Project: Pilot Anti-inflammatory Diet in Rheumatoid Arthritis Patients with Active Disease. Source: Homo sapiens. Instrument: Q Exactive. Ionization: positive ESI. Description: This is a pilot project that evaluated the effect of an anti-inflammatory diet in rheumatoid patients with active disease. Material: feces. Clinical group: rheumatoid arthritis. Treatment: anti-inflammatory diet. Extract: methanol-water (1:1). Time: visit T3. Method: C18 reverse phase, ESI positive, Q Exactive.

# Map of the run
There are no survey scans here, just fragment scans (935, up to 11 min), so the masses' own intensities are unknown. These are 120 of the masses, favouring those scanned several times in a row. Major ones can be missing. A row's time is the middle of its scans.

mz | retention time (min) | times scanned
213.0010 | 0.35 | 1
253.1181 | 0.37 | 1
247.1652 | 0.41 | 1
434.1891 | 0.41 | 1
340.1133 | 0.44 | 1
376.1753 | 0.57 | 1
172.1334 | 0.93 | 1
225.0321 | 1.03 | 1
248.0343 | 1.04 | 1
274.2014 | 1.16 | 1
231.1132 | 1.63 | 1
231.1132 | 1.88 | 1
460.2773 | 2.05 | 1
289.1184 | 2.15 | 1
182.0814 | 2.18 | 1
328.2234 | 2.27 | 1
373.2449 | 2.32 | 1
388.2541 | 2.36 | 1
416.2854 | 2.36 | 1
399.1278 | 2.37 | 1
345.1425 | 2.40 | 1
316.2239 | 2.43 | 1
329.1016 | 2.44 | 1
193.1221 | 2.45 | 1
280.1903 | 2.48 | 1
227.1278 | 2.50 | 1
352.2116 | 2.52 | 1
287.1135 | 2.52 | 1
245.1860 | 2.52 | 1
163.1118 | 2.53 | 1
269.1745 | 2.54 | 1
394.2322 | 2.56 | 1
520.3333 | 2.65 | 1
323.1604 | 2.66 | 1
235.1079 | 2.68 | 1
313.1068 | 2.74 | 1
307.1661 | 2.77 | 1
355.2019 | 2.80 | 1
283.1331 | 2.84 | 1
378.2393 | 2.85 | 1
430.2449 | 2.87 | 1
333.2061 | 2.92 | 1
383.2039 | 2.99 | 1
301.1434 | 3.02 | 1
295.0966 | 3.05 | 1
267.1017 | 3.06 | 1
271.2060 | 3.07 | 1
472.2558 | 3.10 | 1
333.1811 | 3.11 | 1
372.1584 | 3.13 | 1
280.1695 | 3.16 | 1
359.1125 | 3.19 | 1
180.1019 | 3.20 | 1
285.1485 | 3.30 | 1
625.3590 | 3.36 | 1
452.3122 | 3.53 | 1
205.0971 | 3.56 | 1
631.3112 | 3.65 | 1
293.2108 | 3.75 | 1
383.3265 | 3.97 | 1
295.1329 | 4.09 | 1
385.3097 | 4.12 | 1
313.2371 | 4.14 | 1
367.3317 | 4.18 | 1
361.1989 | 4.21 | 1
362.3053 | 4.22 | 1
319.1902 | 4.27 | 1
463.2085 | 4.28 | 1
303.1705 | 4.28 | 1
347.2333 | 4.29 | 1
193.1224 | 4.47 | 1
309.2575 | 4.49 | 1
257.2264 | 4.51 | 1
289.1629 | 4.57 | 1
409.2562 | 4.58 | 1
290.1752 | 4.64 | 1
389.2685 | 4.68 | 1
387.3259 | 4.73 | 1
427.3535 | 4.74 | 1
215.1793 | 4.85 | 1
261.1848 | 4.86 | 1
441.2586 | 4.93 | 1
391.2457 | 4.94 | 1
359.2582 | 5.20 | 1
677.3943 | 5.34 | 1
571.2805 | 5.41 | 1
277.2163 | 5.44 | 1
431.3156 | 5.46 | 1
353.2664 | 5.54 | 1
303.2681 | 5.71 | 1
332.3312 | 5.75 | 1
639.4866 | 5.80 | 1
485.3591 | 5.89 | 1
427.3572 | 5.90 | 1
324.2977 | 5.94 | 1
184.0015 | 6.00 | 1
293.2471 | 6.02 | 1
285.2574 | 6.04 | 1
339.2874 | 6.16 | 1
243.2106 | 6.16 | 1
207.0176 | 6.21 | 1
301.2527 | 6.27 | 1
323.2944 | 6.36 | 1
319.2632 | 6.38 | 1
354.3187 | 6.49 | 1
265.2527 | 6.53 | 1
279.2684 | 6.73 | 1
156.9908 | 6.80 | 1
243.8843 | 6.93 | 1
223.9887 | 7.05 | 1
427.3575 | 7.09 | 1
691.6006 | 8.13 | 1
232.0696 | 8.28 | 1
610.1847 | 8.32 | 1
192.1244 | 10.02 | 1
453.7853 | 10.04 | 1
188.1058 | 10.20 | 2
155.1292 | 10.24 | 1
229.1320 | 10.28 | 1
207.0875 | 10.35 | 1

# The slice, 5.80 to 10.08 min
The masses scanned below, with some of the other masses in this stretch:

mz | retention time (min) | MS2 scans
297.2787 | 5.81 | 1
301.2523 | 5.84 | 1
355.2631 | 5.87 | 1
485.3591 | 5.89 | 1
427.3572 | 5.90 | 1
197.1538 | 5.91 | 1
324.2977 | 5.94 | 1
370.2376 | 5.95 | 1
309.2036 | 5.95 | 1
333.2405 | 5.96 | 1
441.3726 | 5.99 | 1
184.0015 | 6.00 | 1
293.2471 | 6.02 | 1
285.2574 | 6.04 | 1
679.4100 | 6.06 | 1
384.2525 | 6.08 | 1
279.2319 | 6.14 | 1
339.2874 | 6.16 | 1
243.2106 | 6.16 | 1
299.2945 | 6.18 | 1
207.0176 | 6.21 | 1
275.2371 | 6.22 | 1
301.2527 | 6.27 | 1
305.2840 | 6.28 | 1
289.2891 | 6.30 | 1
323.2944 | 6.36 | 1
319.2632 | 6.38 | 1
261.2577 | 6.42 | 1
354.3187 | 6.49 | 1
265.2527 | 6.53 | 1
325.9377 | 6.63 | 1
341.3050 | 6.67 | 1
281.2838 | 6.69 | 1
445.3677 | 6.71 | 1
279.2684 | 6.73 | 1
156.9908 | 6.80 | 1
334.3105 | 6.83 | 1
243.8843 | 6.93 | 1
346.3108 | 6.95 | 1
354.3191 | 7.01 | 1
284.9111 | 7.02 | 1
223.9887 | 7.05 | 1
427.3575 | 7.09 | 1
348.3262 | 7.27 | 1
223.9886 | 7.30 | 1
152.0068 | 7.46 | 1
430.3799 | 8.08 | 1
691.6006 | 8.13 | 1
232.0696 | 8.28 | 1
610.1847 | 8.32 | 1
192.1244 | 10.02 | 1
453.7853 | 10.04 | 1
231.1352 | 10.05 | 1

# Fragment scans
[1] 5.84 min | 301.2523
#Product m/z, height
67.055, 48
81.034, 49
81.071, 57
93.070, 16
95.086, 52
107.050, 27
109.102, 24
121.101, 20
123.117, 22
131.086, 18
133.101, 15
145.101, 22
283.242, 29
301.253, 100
Composition C21H33O+; not identified further. Confidence 0.99.
Possible structures (probability):
  2-[(1E,8Z,11Z)-heptadeca-1,8,11-trienyl]furan, CCCCCC=CCC=CCCCCCC=Cc1ccco1 as [M+H]+, p=0.44
  1,4-Epoxy-16-hydroxyheneicos-1,3,12,14-tetraene, CCCCCC(O)C=CC=CCCCCCCCc1ccco1 as [M+H-H2O]+, p=0.09
  other, p=0.47
Peak formulas, by exact mass:
  67.055 = C5H7+
  81.034 = C5H5O+
  81.071 = C6H9+
  93.070 = C7H9+
  95.086 = C7H11+
  107.050 = C7H7O+
  109.102 = C8H13+
  121.101 = C9H13+
  123.117 = C9H15+
  131.086 = C10H11+
  133.101 = C10H13+
  145.101 = C11H13+
  283.242 = C21H31+ (H2O lost)
  301.253 = precursor

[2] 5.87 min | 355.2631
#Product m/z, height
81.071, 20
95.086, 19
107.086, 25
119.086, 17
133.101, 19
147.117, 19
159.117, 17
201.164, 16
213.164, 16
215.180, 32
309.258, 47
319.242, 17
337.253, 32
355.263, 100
Composition C24H35O2+; not identified further. Confidence 1.00. Likely class: Steroids and steroid derivatives.
Peak formulas, by exact mass:
  81.071 = C6H9+
  95.086 = C7H11+
  107.086 = C8H11+
  119.086 = C9H11+
  133.101 = C10H13+
  147.117 = C11H15+
  159.117 = C12H15+
  201.164 = C15H21+
  213.164 = C16H21+
  215.180 = C16H23+
  309.258 = C23H33+ (CH2O2 lost)
  319.242 = C24H31+ (2 H2O lost)
  337.253 = C24H33O+ (H2O lost)
  355.263 = precursor

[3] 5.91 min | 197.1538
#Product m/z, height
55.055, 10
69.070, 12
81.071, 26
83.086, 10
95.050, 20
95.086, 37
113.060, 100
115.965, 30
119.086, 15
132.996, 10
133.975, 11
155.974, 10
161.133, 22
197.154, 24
C12H21O2+; most likely C12H20O2 as [M+H]+. No structure assigned. Confidence 0.89.
Possible structures for C12H20O2 [M+H]+ (probability):
  hexyl (2E,4E)-hexa-2,4-dienoate, CC=CC=CC(=O)OCCCCCC, p=0.27
  hexyl 2-methylpenta-3,4-dienoate, C=C=CC(C)C(=O)OCCCCCC, p=0.04
  other, p=0.69
Peak formulas, by exact mass:
  55.055 = C4H7+
  69.070 = C5H9+
  81.071 = C6H9+
  83.086 = C6H11+
  95.050 = C6H7O+
  95.086 = C7H11+
  113.060 = C6H9O2+ (C6H12 lost)
  119.086 = C9H11+
  161.133 = C12H17+ (2 H2O lost)
  197.154 = precursor

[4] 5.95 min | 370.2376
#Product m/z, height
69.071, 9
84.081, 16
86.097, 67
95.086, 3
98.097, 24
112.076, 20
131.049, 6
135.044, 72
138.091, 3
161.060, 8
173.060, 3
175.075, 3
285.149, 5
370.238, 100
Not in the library, but it fragments like piperettine (O=C(CCCCC=Cc1ccc2c(c1)OCO2)N1CCCCC1) offset by +54.0470 = +C4H6. 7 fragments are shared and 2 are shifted. Formula C23H31NO3, [M+H]+. The scaffold is a hypothesis.
Peak formulas, by exact mass:
  84.081 = C5H10N+
  86.097 = C5H12N+
  98.097 = C6H12N+
  112.076 = C6H10NO+
  135.044 = C8H7O2+
  285.149 = C18H21O3+ (C5H11N lost)
  370.238 = precursor

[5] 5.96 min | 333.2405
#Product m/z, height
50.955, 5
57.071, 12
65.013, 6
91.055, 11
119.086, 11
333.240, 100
Best ion formula, uncertain: C19H34NaO3+. Another ion of the same compound would help confirm this. Confidence 0.78.
Peak formulas, by exact mass:
  57.071 = C4H9+
  91.055 = C7H7+
  119.086 = C9H11+
  333.240 = precursor

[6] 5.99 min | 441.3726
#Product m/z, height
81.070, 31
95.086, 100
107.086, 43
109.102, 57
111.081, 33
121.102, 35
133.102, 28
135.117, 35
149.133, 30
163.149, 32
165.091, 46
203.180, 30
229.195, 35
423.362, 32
Composition C30H49O2+; not identified further. Confidence 1.00. Likely class: Prenol lipids.
Peak formulas, by exact mass:
  81.070 = C6H9+
  95.086 = C7H11+
  107.086 = C8H11+
  109.102 = C8H13+
  111.081 = C7H11O+
  121.102 = C9H13+
  133.102 = C10H13+
  135.117 = C10H15+
  149.133 = C11H17+
  163.149 = C12H19+
  165.091 = C10H13O2+
  203.180 = C15H23+
  229.195 = C17H25+
  423.362 = C30H47O+ (H2O lost)

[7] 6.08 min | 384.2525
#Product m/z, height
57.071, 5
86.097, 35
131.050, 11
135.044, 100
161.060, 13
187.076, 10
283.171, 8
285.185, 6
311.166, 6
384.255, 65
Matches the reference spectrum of guineensine. Formula C24H33NO3, ion [M+H]+, structure CC(C)CNC(=O)C=CC=CCCCCCCC=Cc1ccc2c(c1)OCO2. Branching and double-bond position are not determined by this spectrum. Compound class: Organoheterocyclic compounds / Benzodioxoles.
Peak formulas, by exact mass:
  57.071 = C4H9+
  86.097 = C5H12N+
  131.050 = C9H7O+
  135.044 = C8H7O2+
  161.060 = C10H9O2+
  187.076 = C12H11O2+
  384.255 = precursor

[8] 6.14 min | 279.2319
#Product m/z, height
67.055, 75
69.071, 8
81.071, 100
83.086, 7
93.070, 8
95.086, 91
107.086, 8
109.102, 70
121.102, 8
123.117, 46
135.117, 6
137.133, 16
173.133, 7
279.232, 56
Composition C18H31O2+; not identified further. Confidence 1.00. Likely class: Fatty Acyls.
Peak formulas, by exact mass:
  67.055 = C5H7+
  69.071 = C5H9+
  81.071 = C6H9+
  83.086 = C6H11+
  93.070 = C7H9+
  95.086 = C7H11+
  107.086 = C8H11+
  109.102 = C8H13+
  121.102 = C9H13+
  123.117 = C9H15+
  135.117 = C10H15+
  137.133 = C10H17+
  279.232 = precursor

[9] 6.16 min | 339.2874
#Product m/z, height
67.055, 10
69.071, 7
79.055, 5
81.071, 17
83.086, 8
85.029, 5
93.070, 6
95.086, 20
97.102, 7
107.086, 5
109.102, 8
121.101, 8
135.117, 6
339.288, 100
By mass alone: 135.117 C10H15+, 121.101 C9H13+, 109.102 C8H13+, 107.086 C8H11+, 97.102 C7H13+, 95.086 C7H11+, 93.070 C7H9+, 85.029 C4H5O2+, 83.086 C6H11+, 81.071 C6H9+, 79.055 C6H7+, 69.071 C5H9+, 67.055 C5H7+. Formula candidates: C19H40NaO3+, score 0.08. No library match.

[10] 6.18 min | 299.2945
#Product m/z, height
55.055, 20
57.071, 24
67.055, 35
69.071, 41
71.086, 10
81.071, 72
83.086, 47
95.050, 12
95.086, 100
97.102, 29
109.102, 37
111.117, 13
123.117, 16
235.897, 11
C19H39O2+; most likely C19H38O2 as [M+H]+. No structure assigned. Confidence 0.86.
Possible structures for C19H38O2 [M+H]+ (probability):
  nonadec-10-ene-1,2-diol, CCCCCCCCC=CCCCCCCCC(O)CO, p=0.07
  10-hydroxynonadecan-2-one, CCCCCCCCCC(O)CCCCCCCC(C)=O, p=0.05
  other, p=0.88
Peak formulas, by exact mass:
  55.055 = C4H7+
  57.071 = C4H9+
  67.055 = C5H7+
  69.071 = C5H9+
  71.086 = C5H11+
  81.071 = C6H9+
  83.086 = C6H11+
  95.086 = C7H11+
  97.102 = C7H13+
  109.102 = C8H13+
  111.117 = C8H15+
  123.117 = C9H15+

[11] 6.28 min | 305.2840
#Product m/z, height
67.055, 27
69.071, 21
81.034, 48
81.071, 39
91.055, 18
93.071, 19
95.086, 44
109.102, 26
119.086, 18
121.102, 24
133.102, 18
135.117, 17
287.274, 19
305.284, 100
Level 3: related to the [M+H]+ ion of b-Caryophyllene oxide, C=C1CCC2OC2(C)CCC2C1CC2(C)C, with +C6H12 (+84.0939 Da). (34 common, 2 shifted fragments) So [M+H]+ of C21H36O. The link is tentative.
Peak formulas, by exact mass:
  67.055 = C5H7+
  69.071 = C5H9+
  81.071 = C6H9+
  91.055 = C7H7+
  93.071 = C7H9+
  95.086 = C7H11+
  109.102 = C8H13+
  119.086 = C9H11+
  121.102 = C9H13+
  133.102 = C10H13+
  135.117 = C10H15+
  287.274 = C21H35+ (H2O lost)
  305.284 = precursor

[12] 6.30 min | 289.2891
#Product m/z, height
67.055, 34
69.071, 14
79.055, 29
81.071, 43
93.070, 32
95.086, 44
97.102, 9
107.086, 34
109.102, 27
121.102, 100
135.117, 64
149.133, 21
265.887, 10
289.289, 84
Composition C21H37+; not identified further. Confidence 1.00.
Possible structures for C21H38O [M+H-H2O]+ (probability):
  2-ethyl-3-[(2Z,5Z)-heptadeca-2,5-dienyl]oxirane, CCCCCCCCCCCC=CCC=CCC1OC1CC, p=0.07
  CCC=CCC=CCC=CC(O)CCCCCCCCCC (in silico), p=0.06
  14-methylicos-3-en-1-yn-5-ol, C#CC=CC(O)CCCCCCCCC(C)CCCCCC, p=0.04
  19-methylicos-3-en-1-yn-5-ol, C#CC=CC(O)CCCCCCCCCCCCCC(C)C, p=0.03
  other, p=0.80
Peak formulas, by exact mass:
  67.055 = C5H7+
  69.071 = C5H9+
  79.055 = C6H7+
  81.071 = C6H9+
  93.070 = C7H9+
  95.086 = C7H11+
  97.102 = C7H13+
  107.086 = C8H11+
  109.102 = C8H13+
  121.102 = C9H13+
  135.117 = C10H15+
  149.133 = C11H17+
  289.289 = precursor

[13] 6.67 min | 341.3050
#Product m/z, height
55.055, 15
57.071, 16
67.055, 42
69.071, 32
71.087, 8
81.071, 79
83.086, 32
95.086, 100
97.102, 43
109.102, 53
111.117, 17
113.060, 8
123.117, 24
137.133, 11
Composition C21H41O3+; not identified further. Confidence 1.00.
Possible structures for C21H40O3 [M+H]+ (probability):
  (2-heptadec-8-enyl-1,3-dioxolan-4-yl)methanol, CCCCCCCCC=CCCCCCCCC1OCC(CO)O1, p=0.14
  other, p=0.86
Peak formulas, by exact mass:
  55.055 = C4H7+
  57.071 = C4H9+
  67.055 = C5H7+
  69.071 = C5H9+
  71.087 = C5H11+
  81.071 = C6H9+
  83.086 = C6H11+
  95.086 = C7H11+
  97.102 = C7H13+
  109.102 = C8H13+
  111.117 = C8H15+
  113.060 = C6H9O2+
  123.117 = C9H15+
  137.133 = C10H17+

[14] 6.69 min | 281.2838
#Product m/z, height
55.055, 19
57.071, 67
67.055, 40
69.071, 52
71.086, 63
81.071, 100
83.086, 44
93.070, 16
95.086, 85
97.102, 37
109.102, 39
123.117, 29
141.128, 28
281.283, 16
Composition C19H37O+; not identified further. Confidence 1.00.
Peak formulas, by exact mass:
  55.055 = C4H7+
  57.071 = C4H9+
  67.055 = C5H7+
  69.071 = C5H9+
  71.086 = C5H11+
  81.071 = C6H9+
  83.086 = C6H11+
  93.070 = C7H9+
  95.086 = C7H11+
  97.102 = C7H13+
  109.102 = C8H13+
  123.117 = C9H15+
  141.128 = C9H17O+
  281.283 = precursor

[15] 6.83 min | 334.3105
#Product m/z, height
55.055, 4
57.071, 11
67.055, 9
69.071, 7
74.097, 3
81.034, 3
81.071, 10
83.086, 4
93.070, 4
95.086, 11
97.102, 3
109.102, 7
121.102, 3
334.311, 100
Composition C22H40NO+; not identified further. Confidence 1.00. Likely class: Fatty Acyls.
Peak formulas, by exact mass:
  55.055 = C4H7+
  57.071 = C4H9+
  67.055 = C5H7+
  69.071 = C5H9+
  74.097 = C4H12N+
  81.034 = C5H5O+
  81.071 = C6H9+
  83.086 = C6H11+
  93.070 = C7H9+
  95.086 = C7H11+
  97.102 = C7H13+
  109.102 = C8H13+
  121.102 = C9H13+
  334.311 = precursor

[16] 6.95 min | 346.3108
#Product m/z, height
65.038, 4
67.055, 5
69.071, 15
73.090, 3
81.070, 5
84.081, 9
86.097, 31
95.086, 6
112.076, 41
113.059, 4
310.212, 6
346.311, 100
C23H40NO+; most likely C23H39NO as [M+H]+. No structure assigned. Confidence 0.94. Likely class: Piperidines.
Peak formulas, by exact mass:
  65.038 = C5H5+
  67.055 = C5H7+
  69.071 = C5H9+
  81.070 = C6H9+
  84.081 = C5H10N+
  86.097 = C5H12N+
  95.086 = C7H11+
  112.076 = C6H10NO+
  346.311 = precursor

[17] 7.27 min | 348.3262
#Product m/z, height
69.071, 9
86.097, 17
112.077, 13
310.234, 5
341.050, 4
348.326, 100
Composition C23H42NO+; not identified further. Confidence 1.00. Likely class: Piperidines.
Peak formulas, by exact mass:
  69.071 = C5H9+
  86.097 = C5H12N+
  112.077 = C6H10NO+
  348.326 = precursor

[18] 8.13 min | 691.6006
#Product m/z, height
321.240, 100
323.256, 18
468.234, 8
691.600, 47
Best ion formula, uncertain: C45H80NaO3+. Confidence 0.53.
Possible structures for C45H80O3 [M+Na]+ (probability):
  CCCCCCC(O)CCCCCCCCCCC(=O)OC1CCC2(C)C(=CCC3C2CCC2(C)C(C(C)CCCC(C)C)CCC32)C1, p=0.43
  other, p=0.57
Peak formulas, by exact mass:
  321.240 = C18H34NaO3+
  323.256 = C18H36NaO3+
  691.600 = precursor

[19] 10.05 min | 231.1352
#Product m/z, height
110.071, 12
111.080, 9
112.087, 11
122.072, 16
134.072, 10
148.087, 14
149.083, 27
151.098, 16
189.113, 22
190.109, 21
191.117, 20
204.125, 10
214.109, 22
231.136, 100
Composition C11H15N6+; not identified further. Another ion of the same compound would help confirm this. Confidence 0.94.
Peak formulas, by exact mass:
  110.071 = C5H8N3+
  112.087 = C5H10N3+
  122.072 = C6H8N3+
  134.072 = C7H8N3+ (C4H7N3 lost)
  148.087 = C8H10N3+ (C3H5N3 lost)
  149.083 = C7H9N4+ (C4H6N2 lost)
  151.098 = C7H11N4+ (C4H4N2 lost)
  189.113 = C10H13N4+ (CH2N2 lost)
  190.109 = C9H12N5+ (C2H3N lost)
  191.117 = C9H13N5+•
  204.125 = C10H14N5+ (HCN lost)
  214.109 = C11H12N5+ (NH3 lost)
  231.136 = precursor

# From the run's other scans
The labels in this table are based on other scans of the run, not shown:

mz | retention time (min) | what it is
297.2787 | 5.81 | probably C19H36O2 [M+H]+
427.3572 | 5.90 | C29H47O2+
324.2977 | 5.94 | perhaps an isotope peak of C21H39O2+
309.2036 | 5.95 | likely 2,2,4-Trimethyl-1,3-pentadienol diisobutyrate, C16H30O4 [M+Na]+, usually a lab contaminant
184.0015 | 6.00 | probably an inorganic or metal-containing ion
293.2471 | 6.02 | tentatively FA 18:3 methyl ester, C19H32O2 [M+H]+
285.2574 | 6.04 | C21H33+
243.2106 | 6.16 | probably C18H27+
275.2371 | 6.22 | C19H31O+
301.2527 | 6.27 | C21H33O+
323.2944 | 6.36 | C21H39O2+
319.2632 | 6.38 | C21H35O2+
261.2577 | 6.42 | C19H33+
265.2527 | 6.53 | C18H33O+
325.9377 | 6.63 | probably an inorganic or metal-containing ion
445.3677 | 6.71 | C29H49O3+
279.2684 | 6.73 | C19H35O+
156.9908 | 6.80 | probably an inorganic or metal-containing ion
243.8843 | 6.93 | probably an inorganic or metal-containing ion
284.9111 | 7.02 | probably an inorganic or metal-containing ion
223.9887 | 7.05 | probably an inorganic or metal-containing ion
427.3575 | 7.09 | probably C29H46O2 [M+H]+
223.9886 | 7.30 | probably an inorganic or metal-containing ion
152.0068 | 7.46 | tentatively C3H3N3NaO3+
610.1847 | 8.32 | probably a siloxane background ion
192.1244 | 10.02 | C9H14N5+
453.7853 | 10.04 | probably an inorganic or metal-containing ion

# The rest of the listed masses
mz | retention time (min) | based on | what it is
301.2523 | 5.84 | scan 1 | C21H33O+
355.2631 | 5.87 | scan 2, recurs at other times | C24H35O2+ (perhaps background, or a peak's tail)
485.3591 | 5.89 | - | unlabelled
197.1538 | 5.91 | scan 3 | probably C12H20O2 [M+H]+
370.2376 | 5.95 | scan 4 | probably C23H31NO3 [M+H]+
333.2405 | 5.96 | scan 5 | tentatively C19H34NaO3+
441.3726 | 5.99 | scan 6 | C30H49O2+
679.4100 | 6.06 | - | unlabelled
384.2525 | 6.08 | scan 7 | putatively guineensine or an isomer, C24H33NO3 [M+H]+
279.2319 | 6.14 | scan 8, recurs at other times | C18H31O2+ (perhaps background, or a peak's tail)
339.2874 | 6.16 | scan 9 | unlabelled
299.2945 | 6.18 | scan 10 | probably C19H38O2 [M+H]+
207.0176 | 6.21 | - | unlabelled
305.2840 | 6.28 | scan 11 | probably C21H36O [M+H]+
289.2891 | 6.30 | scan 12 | C21H37+
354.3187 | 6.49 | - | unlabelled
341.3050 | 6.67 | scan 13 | C21H41O3+
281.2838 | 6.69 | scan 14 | C19H37O+
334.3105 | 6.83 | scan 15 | C22H40NO+
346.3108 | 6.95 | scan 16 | probably C23H39NO [M+H]+
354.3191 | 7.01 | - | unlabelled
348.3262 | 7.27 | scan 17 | C23H42NO+
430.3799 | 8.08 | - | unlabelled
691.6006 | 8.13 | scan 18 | tentatively C45H80NaO3+
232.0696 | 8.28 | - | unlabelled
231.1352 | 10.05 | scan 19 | probably C11H15N6+